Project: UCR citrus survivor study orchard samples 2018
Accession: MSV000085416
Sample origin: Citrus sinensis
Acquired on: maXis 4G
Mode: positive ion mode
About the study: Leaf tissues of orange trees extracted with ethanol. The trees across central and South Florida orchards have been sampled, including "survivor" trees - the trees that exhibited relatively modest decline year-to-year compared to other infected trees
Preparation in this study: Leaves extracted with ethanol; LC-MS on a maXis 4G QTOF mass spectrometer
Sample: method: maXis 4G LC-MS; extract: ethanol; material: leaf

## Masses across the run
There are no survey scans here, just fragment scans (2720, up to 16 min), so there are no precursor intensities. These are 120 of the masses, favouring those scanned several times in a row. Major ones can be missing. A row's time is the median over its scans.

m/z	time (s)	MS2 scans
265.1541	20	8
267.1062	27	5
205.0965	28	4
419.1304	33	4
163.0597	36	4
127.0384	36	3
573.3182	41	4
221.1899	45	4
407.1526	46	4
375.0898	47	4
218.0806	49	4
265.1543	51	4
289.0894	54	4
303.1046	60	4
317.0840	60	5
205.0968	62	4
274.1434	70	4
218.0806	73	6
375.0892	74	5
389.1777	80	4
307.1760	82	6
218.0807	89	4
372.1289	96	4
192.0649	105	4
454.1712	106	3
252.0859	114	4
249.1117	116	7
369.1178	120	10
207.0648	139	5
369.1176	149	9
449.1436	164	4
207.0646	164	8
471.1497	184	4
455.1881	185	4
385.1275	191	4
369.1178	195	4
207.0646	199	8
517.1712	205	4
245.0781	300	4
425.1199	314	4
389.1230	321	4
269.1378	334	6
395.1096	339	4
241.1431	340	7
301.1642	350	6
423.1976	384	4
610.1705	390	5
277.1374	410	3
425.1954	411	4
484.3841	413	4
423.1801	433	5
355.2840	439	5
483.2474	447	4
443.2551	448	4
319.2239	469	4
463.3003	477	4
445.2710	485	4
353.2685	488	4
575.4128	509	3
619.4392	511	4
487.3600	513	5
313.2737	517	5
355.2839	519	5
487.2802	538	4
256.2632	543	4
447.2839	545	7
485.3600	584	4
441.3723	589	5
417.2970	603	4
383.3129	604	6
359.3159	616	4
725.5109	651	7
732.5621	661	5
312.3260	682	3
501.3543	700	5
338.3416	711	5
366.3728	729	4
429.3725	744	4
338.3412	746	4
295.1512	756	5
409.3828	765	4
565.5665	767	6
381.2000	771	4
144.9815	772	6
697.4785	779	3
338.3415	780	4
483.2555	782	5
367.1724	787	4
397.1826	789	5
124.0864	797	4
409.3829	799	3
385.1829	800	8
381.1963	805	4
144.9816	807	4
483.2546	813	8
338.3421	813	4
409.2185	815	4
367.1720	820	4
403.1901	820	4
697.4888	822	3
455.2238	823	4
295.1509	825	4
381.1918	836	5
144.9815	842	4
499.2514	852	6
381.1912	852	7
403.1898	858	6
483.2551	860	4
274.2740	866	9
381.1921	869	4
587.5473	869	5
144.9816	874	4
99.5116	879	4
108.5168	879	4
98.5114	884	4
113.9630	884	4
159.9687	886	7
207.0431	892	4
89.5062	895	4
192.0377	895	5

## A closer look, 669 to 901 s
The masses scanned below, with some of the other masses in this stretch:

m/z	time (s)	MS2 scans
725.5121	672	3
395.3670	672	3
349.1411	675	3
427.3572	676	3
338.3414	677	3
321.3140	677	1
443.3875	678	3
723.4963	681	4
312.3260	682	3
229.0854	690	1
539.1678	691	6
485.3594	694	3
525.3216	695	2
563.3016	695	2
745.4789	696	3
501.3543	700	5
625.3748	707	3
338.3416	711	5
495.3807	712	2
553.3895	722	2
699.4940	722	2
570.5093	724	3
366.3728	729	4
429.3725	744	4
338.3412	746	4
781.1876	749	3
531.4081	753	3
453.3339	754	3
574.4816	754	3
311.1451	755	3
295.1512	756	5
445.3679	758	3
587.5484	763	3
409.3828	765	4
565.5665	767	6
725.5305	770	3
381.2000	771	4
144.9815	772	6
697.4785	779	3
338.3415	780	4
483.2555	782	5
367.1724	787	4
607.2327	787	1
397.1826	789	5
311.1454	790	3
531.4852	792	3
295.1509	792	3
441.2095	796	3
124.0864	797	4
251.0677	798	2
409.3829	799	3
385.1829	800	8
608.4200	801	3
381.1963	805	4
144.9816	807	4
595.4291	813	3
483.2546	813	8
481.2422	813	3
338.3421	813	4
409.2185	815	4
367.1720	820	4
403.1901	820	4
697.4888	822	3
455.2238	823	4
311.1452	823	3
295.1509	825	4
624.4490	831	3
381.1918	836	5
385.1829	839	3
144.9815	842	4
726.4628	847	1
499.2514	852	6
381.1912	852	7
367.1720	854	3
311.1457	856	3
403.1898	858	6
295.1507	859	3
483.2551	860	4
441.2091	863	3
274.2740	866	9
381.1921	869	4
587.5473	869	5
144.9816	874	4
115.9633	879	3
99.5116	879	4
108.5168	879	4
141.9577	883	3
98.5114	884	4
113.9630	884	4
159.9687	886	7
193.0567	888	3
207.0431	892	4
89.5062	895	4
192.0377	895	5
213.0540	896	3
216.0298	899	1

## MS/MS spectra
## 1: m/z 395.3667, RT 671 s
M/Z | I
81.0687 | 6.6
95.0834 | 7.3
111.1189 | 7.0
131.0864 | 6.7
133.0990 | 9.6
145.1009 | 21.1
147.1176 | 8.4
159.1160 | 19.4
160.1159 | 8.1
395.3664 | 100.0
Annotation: Best ion formula, uncertain: C29H47+. This scan alone may not settle the call.

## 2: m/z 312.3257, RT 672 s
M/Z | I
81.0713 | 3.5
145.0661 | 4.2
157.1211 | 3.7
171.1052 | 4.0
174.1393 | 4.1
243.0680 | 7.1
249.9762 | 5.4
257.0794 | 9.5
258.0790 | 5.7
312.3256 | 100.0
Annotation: Best ion formula, uncertain: C20H42NO+. This scan alone may not settle the call.

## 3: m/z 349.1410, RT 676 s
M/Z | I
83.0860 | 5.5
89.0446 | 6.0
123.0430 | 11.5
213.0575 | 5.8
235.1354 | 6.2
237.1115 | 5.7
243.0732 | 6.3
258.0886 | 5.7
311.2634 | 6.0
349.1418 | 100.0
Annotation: The ion is C20H22NaO4+. Another ion of the same compound would help confirm this.

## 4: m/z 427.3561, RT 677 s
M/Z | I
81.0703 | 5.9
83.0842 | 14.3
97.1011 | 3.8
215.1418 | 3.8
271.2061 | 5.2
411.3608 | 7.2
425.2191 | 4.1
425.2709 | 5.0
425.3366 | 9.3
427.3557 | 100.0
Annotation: The ion is C29H47O2+.

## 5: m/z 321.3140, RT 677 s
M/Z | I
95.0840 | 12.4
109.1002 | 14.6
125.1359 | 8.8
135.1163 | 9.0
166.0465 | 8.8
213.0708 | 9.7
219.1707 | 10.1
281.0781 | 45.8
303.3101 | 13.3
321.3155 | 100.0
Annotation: The ion is C22H41O+. This scan alone may not settle the call.

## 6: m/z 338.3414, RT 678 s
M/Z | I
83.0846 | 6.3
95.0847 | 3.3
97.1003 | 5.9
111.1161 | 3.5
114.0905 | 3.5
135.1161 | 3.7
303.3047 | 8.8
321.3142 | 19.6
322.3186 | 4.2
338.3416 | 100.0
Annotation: C22H43NO, seen as [M+H]+: FA 22:1 amide. Double-bond position and branching are not determined. Compound class: fatty acid amide.
Assigned peaks:
  m/z 338.3416 C22H44NO+ precursor
  m/z 321.3142 C22H41O+ (loss of NH3)
  m/z 303.3047 C22H39+ (loss of H2O + NH3)
  m/z 135.1161 C10H15+
  m/z 114.0905 C6H12NO+
  m/z 111.1161 C8H15+
  m/z 97.1003 C7H13+
  m/z 95.0847 C7H11+
  m/z 83.0846 C6H11+

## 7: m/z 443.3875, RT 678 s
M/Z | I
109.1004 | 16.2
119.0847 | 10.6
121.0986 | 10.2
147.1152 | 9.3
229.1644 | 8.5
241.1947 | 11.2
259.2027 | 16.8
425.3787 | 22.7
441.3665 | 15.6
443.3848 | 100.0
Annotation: The ion is C30H51O2+.
Assigned peaks:
  m/z 443.3848 C30H51O2+ precursor
  m/z 425.3787 C30H49O+ (loss of H2O)
  m/z 259.2027 C18H27O+
  m/z 241.1947 C18H25+
  m/z 147.1152 C11H15+
  m/z 119.0847 C9H11+
  m/z 109.1004 C8H13+

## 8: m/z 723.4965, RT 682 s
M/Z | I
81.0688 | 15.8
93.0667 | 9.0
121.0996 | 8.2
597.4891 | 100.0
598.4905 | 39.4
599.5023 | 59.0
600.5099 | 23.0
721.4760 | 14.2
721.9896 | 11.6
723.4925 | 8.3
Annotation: Ion C41H72O8P+, likely [M+H]+ of C41H71O8P; structure open. This scan alone may not settle the call.
Chance of each structure for C41H71O8P [M+H]+:
  CCC=CCC=CCC=CCCCCCCCC(=O)OC(COC(=O)CCCCCCCC=CCC=CCCCCC)COP(=O)(O)OCC (0.26)
  not listed (0.74)
Assigned peaks:
  m/z 723.4925 C41H72O8P+ precursor
  m/z 600.5099 C39H68O4+•
  m/z 599.5023 C39H67O4+
  m/z 597.4891 C39H65O4+
  m/z 121.0996 C9H13+
  m/z 81.0688 C6H9+

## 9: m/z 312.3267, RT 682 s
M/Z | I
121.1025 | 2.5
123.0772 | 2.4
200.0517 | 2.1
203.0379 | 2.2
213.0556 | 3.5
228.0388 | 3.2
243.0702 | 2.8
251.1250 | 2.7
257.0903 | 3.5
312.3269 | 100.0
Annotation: Best ion formula, uncertain: C20H42NO+. This scan alone may not settle the call.

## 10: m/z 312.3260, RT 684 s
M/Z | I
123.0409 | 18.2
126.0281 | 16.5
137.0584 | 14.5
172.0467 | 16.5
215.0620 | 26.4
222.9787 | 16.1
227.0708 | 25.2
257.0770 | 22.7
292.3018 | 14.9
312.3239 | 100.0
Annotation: Best ion formula, uncertain: C20H42NO+. This scan alone may not settle the call. Some main peaks are unassigned, so the spectrum may be mixed.

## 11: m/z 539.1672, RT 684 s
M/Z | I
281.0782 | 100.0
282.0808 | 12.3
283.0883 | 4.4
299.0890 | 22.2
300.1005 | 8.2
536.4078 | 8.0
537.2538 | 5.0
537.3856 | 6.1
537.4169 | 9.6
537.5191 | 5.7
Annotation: Best ion formula, uncertain: C30H28NaO8+.

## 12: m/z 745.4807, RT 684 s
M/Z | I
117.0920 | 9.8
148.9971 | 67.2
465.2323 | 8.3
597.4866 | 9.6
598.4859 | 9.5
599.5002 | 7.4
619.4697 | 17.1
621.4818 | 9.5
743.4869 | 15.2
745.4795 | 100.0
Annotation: Ion C41H71NaO8P+, likely [M+Na]+ of C41H71O8P; structure open. Another ion of the same compound would help confirm this.
Assigned peaks:
  m/z 745.4795 C41H71NaO8P+ precursor
  m/z 621.4818 C39H66NaO4+
  m/z 465.2323 C23H39NaO6P+
  m/z 148.9971 C2H7NaO4P+

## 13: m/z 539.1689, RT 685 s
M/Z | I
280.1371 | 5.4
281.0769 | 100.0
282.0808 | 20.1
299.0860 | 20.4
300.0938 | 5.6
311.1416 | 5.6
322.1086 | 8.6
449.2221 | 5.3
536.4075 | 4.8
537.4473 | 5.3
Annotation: The ion is C30H28NaO8+.
Assigned peaks:
  m/z 299.0860 C15H16NaO5+
  m/z 281.0769 C15H14NaO4+

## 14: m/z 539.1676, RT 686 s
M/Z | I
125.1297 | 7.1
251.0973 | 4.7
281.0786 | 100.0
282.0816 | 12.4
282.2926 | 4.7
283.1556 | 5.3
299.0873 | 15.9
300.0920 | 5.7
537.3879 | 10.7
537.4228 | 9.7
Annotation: Best ion formula, uncertain: C30H28NaO8+.
Assigned peaks:
  m/z 299.0873 C15H16NaO5+

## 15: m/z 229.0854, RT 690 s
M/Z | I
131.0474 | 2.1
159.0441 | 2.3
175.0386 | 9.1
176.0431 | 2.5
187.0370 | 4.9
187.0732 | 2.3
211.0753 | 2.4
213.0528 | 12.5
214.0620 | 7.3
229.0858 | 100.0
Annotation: Ion C14H13O3+, likely [M+H]+ of C14H12O3; structure open.
Chance of each structure for C14H12O3 [M+H]+:
  Seselin, CC1(C)C=Cc2c(ccc3ccc(=O)oc23)O1 (0.19)
  Xanthyletin, CC1(C)C=Cc2cc3ccc(=O)oc3cc2O1 (0.11)
  not listed (0.70)
Assigned peaks:
  m/z 229.0858 C14H13O3+ precursor
  m/z 214.0620 C13H10O3+•
  m/z 213.0528 C13H9O3+ (loss of CH4)
  m/z 211.0753 C14H11O2+ (loss of H2O)
  m/z 187.0732 C12H11O2+ (loss of C2H2O)
  m/z 187.0370 C11H7O3+ (loss of C3H6)
  m/z 175.0386 C10H7O3+ (loss of C4H6)
  m/z 159.0441 C10H7O2+ (loss of C4H6O)
  m/z 131.0474 C9H7O+ (loss of C5H6O2)

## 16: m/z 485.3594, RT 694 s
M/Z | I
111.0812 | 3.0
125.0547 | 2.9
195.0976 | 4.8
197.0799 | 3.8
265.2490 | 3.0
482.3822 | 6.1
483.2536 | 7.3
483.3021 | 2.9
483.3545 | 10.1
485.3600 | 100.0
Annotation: Best ion formula, uncertain: C29H50NaO4+. Another ion of the same compound would help confirm this.

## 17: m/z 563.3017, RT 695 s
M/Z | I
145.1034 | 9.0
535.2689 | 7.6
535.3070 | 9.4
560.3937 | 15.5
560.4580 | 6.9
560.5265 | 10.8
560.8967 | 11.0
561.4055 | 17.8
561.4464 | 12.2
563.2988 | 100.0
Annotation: Losses from the precursor: CO to 535.3070, C2H4 to 535.2689. No confident formula. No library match.

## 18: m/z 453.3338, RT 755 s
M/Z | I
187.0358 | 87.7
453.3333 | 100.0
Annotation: Best ion formula, uncertain: C28H46NaO3+.
Chance of each structure for C28H46O3 [M+Na]+:
  Cc1c(O)cc2c(c1C=O)OC(C)(CCCC(C)CCCC(C)CCCC(C)C)CC2 (0.11)
  Cc1cc(O)c(C=O)c2c1OC(C)(CCCC(C)CCCC(C)CCCC(C)C)CC2 (0.10)
  CC(=O)c1c(O)ccc2c1OC(C)(CCCC(C)CCCC(C)CCCC(C)C)CC2 (0.06)
  CC(=O)c1cc2c(cc1O)OC(C)(CCCC(C)CCCC(C)CCCC(C)C)CC2 (0.04)
  not listed (0.69)
Assigned peaks:
  m/z 453.3333 C28H46NaO3+ precursor
  m/z 187.0358 C9H8NaO3+

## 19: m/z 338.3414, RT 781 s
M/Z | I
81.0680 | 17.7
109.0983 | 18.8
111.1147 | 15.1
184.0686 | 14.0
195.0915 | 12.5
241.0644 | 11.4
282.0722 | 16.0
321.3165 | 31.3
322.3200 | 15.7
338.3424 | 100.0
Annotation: Best ion formula, uncertain: C22H44NO+.

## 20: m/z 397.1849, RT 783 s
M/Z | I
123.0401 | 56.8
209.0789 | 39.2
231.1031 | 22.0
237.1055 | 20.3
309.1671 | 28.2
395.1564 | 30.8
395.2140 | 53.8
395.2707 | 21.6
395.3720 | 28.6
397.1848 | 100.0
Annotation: No confident formula. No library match.

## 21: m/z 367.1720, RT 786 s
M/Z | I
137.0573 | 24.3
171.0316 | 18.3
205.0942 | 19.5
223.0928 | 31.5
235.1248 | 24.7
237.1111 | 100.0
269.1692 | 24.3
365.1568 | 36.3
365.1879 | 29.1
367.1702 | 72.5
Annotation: Best ion formula, uncertain: C17H28NaO7+. The call may need more than this one scan.

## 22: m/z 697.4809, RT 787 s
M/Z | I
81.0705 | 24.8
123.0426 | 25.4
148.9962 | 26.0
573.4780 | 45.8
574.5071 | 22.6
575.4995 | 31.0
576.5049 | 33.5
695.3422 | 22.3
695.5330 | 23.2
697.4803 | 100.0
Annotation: Best ion formula, uncertain: C39H70O8P+. This scan alone may not settle the call.
Chance of each structure for C39H69O8P [M+H]+:
  CCC=CCC=CCC=CCC=CCCCCC(=O)OC(COC(=O)CCCCCCCCCCCCCCC)COP(=O)(O)OCC (0.11)
  CCC=CCC=CCC=CCCCCCCCCCC(=O)OC(COC(=O)CCCCCCCC=CCCCC)COP(=O)(O)OCC (0.10)
  CCC=CCC=CCC=CCCCCCC(=O)OC(COC(=O)CCCCCCCC=CCCCCCCCC)COP(=O)(O)OCC (0.10)
  CCC=CCC=CCC=CCCCCCCCC(=O)OC(COC(=O)CCCCCCCC=CCCCCCC)COP(=O)(O)OCC (0.08)
  CCCC=CCC=CCCCCCCCC(=O)OCC(COP(=O)(O)OCC)OC(=O)CCCCCCCC=CCC=CCCCCC (0.06)
  not listed (0.55)
Assigned peaks:
  m/z 697.4803 C39H70O8P+ precursor
  m/z 576.5049 C37H68O4+•
  m/z 575.4995 C37H67O4+
  m/z 123.0426 C7H7O2+
  m/z 81.0705 C6H9+

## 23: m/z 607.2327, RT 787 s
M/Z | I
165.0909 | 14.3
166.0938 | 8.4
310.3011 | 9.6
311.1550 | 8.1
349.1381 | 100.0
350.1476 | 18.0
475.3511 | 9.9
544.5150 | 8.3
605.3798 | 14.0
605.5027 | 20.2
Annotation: No confident formula. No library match.

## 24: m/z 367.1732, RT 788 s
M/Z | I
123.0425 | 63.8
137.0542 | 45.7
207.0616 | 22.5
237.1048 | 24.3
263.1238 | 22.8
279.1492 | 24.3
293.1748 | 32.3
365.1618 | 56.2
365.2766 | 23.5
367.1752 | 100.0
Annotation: No confident formula. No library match.

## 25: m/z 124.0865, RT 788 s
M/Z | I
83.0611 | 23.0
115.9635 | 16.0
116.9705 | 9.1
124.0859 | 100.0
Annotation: The ion is C6H10N3+. This scan alone may not settle the call.

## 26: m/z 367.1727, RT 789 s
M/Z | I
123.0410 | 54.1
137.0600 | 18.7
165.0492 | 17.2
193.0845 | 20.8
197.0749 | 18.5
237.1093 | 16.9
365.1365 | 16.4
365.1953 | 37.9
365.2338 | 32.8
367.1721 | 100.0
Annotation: Best ion formula, uncertain: C17H28NaO7+. The call may need more than this one scan.

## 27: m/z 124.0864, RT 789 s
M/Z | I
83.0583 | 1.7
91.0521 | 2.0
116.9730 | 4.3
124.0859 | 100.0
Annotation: The ion is C6H10N3+. This scan alone may not settle the call.

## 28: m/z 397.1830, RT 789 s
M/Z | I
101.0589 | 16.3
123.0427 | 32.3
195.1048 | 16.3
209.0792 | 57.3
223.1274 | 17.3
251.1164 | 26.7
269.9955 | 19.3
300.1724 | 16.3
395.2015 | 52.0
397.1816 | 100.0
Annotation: Best ion formula, uncertain: C18H30NaO8+. This scan alone may not settle the call.

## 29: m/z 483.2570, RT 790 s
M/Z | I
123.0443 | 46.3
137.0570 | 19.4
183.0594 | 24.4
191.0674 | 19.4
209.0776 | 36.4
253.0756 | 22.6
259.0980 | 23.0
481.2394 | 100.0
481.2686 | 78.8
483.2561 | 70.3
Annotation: Low-mass fragments fit 123.0443 C7H7O2+. No confident formula. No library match.

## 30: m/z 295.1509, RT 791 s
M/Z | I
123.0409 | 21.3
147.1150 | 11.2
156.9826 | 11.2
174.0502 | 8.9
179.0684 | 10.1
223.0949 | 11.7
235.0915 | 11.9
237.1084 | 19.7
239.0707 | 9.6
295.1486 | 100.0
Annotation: Best ion formula, uncertain: C14H24NaO5+.
Assigned peaks:
  m/z 295.1486 C14H24NaO5+ precursor
  m/z 237.1084 C11H18NaO4+ (loss of C3H6O)
  m/z 235.0915 C11H16NaO4+ (loss of C3H8O)
  m/z 179.0684 C8H12NaO3+
  m/z 147.1150 C11H15+
  m/z 123.0409 C5H8NaO2+

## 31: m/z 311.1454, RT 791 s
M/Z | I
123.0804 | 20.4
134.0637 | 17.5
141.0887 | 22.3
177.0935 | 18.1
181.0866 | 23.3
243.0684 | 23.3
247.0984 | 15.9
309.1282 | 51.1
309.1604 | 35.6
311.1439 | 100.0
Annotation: Best ion formula, uncertain: C14H24NaO6+. This scan alone may not settle the call.

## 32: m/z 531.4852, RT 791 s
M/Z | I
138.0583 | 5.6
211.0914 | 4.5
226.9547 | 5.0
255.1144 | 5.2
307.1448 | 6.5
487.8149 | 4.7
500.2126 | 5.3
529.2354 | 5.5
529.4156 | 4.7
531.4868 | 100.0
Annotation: The ion is C32H64N2NaO2+. Another ion of the same compound would help confirm this.

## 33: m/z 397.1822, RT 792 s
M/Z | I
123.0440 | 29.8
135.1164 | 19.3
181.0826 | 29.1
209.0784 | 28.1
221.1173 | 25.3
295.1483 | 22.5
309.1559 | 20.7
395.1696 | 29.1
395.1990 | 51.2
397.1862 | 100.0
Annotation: Low-mass fragments fit 135.1164 C10H15+, 123.0440 C7H7O2+. No confident formula. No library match.

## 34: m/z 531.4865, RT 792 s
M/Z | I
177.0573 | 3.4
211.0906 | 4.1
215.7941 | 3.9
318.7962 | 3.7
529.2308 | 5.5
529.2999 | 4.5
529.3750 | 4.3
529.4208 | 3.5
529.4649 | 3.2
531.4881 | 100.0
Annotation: The ion is C32H64N2NaO2+. Another ion of the same compound would help confirm this.

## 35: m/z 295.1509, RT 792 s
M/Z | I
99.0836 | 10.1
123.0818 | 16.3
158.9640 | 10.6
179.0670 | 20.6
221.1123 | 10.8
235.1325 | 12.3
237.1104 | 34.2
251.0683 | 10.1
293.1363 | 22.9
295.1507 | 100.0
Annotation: Best ion formula, uncertain: C14H24NaO5+. This scan alone may not settle the call.

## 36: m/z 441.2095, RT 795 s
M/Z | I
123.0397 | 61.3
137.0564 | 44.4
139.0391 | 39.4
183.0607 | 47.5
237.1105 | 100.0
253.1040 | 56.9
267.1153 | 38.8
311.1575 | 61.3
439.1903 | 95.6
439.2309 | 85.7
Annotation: Low-mass fragments fit 139.0391 C7H7O3+. No confident formula. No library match.

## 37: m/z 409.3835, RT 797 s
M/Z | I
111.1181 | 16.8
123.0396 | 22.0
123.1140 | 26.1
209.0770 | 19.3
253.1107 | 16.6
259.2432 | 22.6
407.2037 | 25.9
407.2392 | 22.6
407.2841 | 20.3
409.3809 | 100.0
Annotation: Best ion formula, uncertain: C30H49+. This scan alone may not settle the call. Some main peaks are unassigned, so the spectrum may be mixed.

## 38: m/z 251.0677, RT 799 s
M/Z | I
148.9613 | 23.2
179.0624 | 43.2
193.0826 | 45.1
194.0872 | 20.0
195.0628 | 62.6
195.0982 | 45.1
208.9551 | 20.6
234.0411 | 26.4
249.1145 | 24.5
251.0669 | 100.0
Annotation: The ion is C14H12NaO3+. Another ion of the same compound would help confirm this.

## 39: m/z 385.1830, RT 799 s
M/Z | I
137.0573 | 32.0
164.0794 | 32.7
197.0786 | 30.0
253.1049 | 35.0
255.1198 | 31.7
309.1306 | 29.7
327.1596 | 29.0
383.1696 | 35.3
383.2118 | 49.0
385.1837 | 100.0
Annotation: No confident formula. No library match.

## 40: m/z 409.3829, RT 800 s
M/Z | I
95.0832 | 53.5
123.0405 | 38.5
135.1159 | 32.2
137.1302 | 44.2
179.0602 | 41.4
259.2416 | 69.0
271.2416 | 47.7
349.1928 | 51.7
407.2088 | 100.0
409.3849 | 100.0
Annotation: Low-mass fragments fit 135.1159 C10H15+. No confident formula. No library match.

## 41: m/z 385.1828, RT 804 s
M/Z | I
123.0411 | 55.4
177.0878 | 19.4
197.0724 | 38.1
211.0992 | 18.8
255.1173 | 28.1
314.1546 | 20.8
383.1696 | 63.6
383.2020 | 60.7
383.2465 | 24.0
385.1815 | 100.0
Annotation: Best ion formula, uncertain: C19H29O8+. This scan alone may not settle the call. Some main peaks are unassigned, so the spectrum may be mixed.

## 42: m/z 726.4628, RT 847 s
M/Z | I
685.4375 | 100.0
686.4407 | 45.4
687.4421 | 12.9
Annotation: Candidate ion formulas, none certain: C35H68NO14+, score 0.09. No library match.

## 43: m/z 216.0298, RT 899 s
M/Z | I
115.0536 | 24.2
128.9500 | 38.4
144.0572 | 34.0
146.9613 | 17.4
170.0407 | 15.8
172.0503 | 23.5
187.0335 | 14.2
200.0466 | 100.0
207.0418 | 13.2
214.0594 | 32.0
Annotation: No confident formula. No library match.

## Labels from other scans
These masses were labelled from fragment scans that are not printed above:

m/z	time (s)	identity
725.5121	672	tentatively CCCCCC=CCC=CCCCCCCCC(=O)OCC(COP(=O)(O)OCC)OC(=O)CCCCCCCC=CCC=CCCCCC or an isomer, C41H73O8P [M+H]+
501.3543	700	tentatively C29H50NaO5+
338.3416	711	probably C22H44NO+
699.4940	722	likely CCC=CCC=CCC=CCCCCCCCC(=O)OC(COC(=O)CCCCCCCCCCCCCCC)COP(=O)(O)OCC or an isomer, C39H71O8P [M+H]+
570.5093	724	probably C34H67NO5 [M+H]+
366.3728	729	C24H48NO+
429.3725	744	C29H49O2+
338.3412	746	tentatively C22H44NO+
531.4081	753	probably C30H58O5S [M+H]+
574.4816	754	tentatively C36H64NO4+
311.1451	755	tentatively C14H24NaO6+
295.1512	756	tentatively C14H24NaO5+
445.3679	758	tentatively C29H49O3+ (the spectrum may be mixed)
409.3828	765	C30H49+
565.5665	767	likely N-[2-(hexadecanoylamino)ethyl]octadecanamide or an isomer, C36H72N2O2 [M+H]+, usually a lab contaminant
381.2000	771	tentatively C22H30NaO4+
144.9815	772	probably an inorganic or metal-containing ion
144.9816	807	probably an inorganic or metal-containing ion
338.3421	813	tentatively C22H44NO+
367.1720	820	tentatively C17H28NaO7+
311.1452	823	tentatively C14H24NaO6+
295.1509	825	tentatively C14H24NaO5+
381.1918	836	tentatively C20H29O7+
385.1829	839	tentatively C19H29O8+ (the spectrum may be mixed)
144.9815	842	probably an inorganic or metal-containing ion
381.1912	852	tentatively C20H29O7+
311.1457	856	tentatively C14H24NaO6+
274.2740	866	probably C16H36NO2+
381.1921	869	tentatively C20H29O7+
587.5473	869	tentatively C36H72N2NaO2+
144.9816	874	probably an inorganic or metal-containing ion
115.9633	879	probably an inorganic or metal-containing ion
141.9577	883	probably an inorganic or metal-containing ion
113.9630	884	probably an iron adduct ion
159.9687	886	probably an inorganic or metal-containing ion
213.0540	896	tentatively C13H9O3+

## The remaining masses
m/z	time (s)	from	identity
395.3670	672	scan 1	tentatively C29H47+
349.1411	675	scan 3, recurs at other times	probably C20H22NaO4+ (perhaps background, or a peak's tail)
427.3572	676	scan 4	probably C29H47O2+
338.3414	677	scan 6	putatively FA 22:1 amide, C22H43NO [M+H]+, usually a lab contaminant
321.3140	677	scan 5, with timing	probably [M+H-NH3]+ of the molecule that gives 338.3414 (putatively FA 22:1 amide), usually a lab contaminant
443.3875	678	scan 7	C30H51O2+
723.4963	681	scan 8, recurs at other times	probably C41H71O8P [M+H]+ (perhaps background, or a peak's tail)
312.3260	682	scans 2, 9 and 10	tentatively C20H42NO+
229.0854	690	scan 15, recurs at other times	probably C14H12O3 [M+H]+ (perhaps background, or a peak's tail)
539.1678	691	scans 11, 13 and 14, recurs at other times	tentatively C30H28NaO8+ (perhaps background, or a peak's tail)
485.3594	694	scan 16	tentatively C29H50NaO4+
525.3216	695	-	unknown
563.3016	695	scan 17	unknown
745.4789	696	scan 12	probably C41H71O8P [M+Na]+
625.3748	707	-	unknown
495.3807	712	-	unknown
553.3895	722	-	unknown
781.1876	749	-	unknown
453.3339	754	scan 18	tentatively C28H46NaO3+
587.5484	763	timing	probably [M+Na]+ of the molecule that gives 565.5665 (likely N-[2-(hexadecanoylamino)ethyl]octadecanamide or an isomer), usually a lab contaminant
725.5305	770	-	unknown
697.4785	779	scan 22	tentatively C39H70O8P+
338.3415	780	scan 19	tentatively C22H44NO+
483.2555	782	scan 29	unknown
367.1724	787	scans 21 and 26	tentatively C17H28NaO7+
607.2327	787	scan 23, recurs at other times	unknown (perhaps background, or a peak's tail)
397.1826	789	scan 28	tentatively C18H30NaO8+
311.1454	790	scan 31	tentatively C14H24NaO6+
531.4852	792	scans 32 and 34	probably C32H64N2NaO2+
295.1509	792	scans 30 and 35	tentatively C14H24NaO5+
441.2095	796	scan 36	unknown
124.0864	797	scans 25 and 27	probably C6H10N3+
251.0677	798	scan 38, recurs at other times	probably C14H12NaO3+ (perhaps background, or a peak's tail)
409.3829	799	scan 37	tentatively C30H49+ (the spectrum may be mixed)
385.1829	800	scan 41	tentatively C19H29O8+ (the spectrum may be mixed)
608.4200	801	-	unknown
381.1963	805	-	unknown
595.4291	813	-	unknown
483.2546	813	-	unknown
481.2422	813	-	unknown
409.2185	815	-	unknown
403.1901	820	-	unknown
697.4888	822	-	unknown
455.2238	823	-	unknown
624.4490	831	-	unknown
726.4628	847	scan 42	unknown
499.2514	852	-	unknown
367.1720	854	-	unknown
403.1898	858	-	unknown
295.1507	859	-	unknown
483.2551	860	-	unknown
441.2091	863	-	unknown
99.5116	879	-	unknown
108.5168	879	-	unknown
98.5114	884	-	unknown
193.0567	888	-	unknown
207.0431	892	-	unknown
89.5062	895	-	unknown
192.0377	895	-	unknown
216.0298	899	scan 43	unknown

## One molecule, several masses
- At 677 s, 2 masses probably come from one molecule, putatively FA 22:1 amide (C22H43NO), usually a lab contaminant: 338.3414 [M+H]+ and 321.3140 [M+H-NH3]+.
- At 767 s, 2 masses probably come from one molecule, likely N-[2-(hexadecanoylamino)ethyl]octadecanamide or an isomer (C36H72N2O2), usually a lab contaminant: 565.5665 [M+H]+ and 587.5484 [M+Na]+.